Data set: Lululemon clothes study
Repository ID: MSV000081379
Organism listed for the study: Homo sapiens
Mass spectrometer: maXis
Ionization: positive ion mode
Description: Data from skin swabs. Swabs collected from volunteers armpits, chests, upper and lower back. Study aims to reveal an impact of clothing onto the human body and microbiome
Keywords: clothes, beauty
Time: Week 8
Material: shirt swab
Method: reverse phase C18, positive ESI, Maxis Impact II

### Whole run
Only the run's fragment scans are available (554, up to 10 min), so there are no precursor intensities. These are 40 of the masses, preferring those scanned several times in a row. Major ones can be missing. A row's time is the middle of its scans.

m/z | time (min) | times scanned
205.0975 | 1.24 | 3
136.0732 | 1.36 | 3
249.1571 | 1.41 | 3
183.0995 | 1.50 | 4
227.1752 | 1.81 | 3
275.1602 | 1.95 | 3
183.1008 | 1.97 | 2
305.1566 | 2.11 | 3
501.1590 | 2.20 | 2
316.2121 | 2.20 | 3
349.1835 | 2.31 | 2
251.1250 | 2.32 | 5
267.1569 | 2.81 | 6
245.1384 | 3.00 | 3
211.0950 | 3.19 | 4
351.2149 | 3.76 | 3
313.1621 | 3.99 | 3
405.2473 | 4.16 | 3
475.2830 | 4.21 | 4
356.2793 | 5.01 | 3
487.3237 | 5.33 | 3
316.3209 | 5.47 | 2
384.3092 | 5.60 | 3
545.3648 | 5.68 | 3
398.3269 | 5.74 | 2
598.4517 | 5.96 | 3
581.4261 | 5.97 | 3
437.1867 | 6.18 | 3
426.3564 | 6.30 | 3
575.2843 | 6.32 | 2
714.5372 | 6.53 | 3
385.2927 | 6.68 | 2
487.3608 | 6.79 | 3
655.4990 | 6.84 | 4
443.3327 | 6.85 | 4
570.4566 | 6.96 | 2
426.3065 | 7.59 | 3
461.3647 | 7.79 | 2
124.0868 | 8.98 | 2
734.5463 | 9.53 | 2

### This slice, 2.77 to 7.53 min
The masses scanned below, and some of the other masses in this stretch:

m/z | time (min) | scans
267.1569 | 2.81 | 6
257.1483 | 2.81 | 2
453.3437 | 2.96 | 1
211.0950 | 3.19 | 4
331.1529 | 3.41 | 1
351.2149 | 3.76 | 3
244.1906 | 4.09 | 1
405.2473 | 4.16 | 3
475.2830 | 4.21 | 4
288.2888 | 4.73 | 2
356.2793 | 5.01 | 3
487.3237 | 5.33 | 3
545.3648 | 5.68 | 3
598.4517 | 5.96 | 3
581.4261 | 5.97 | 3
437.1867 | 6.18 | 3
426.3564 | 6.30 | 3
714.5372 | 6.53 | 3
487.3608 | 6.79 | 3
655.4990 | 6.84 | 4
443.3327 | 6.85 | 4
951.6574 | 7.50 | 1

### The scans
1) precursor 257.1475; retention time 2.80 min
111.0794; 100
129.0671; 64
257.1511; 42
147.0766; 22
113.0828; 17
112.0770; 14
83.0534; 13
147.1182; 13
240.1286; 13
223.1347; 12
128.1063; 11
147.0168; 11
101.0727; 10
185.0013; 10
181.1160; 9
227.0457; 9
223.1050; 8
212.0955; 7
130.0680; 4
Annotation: C12H21N2O4+; most likely C12H20N2O4 as [M+H]+. No structure assigned. Class: Carboxylic acids and derivatives.

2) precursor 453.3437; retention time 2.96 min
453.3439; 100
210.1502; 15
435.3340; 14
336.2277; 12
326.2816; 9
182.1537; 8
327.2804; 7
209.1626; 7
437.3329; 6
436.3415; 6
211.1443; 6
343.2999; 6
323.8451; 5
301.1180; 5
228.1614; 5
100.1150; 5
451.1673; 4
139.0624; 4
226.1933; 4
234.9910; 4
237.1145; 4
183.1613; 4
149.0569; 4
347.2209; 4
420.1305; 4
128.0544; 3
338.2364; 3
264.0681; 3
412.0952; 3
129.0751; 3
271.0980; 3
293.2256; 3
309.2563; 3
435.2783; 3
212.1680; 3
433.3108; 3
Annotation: Composition C24H45N4O4+; not identified further. Class: Lactams. A better scan would help confirm this.

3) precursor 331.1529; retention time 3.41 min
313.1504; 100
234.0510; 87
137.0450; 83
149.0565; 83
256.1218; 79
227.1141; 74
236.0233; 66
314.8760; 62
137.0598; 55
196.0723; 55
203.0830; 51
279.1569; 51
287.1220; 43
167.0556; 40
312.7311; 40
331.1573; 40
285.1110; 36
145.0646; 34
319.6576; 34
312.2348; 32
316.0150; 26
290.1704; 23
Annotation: Neutral losses: C2H6O to 285.1110, C2H5NO2 to 256.1218.

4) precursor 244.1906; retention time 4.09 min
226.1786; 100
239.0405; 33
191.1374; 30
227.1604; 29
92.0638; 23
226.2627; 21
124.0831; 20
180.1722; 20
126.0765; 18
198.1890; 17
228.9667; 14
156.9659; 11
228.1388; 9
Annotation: Best ion formula, uncertain: C13H26NO3+.

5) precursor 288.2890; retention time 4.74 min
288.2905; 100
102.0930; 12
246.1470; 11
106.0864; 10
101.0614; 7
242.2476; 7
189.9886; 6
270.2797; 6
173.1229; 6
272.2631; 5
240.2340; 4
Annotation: Composition C17H38NO2+; not identified further.

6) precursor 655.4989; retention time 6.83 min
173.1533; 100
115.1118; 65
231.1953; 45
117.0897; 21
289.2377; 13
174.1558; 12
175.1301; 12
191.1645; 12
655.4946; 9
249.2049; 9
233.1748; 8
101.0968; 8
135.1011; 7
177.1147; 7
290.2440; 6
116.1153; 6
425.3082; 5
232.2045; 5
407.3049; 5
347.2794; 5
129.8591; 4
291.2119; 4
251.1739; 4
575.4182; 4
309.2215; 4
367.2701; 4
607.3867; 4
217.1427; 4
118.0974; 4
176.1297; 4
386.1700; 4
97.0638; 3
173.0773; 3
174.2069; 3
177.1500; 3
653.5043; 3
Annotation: C34H71O11+; most likely C34H70O11 as [M+H]+. No structure assigned. Class: Organooxygen compounds.
Possible structures for C34H70O11 [M+H]+ (probability): CCCCOC(C)COC(C)COC(C)COC(C)COC(C)COC(C)COC(C)COC(C)COC(C)COC(C)CO, p=23% | CCCCOCC(C)OCC(C)OCC(C)OCC(C)OCC(C)OCC(C)OCC(C)OCC(C)OCC(C)OCC(C)O (in silico), p=8% | not listed, p=69%

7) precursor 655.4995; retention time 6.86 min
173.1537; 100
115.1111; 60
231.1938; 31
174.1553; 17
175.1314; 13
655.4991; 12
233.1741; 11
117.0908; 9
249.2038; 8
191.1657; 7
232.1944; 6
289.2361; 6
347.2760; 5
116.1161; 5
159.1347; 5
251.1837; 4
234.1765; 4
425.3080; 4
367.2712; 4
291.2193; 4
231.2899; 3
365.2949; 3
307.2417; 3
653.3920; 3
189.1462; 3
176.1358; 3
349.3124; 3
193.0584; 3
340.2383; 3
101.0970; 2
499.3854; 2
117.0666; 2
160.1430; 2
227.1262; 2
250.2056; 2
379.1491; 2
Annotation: C34H71O11+; most likely C34H70O11 as [M+H]+. No structure assigned. Class: Organooxygen compounds.
Possible structures for C34H70O11 [M+H]+ (probability): CCCCOC(C)COC(C)COC(C)COC(C)COC(C)COC(C)COC(C)COC(C)COC(C)COC(C)CO, p=23% | CCCCOCC(C)OCC(C)OCC(C)OCC(C)OCC(C)OCC(C)OCC(C)OCC(C)OCC(C)OCC(C)O (in silico), p=8% | not listed, p=69%

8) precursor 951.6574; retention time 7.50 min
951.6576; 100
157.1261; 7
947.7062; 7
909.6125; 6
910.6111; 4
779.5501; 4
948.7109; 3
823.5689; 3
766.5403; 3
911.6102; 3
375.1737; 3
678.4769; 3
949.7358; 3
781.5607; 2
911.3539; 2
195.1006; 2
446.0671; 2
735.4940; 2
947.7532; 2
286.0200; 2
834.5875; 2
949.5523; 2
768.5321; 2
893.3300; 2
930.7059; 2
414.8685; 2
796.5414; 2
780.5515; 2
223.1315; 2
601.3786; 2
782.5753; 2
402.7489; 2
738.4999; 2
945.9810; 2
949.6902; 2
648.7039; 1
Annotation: Best ion formula, uncertain: C48H96NaO16+. This ion alone may not settle the call.

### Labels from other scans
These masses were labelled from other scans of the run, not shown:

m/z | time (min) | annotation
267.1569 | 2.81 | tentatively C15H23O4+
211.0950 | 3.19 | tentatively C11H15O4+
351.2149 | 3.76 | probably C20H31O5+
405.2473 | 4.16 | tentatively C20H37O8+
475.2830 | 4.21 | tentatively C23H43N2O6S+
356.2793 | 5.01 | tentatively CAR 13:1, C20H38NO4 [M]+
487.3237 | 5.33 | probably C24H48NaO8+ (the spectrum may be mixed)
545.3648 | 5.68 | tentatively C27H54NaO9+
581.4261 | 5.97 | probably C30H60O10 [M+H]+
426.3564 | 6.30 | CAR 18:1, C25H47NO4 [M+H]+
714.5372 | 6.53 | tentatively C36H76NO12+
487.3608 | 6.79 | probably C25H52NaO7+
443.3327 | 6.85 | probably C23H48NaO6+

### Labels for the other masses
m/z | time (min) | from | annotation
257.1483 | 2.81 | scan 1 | probably C12H20N2O4 [M+H]+
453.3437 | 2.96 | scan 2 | probably C24H45N4O4+
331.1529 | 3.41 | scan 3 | not assigned
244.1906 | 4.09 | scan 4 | tentatively C13H26NO3+
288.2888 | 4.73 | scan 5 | C17H38NO2+
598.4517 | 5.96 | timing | probably [M+NH4]+ of the molecule that gives 581.4261 (C30H60O10)
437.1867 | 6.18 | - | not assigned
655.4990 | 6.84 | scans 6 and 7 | probably C34H70O11 [M+H]+
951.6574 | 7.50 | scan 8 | tentatively C48H96NaO16+

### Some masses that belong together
- At 5.97 min, 2 masses probably come from one molecule, C30H60O10: 581.4261 [M+H]+ and 598.4517 [M+NH4]+.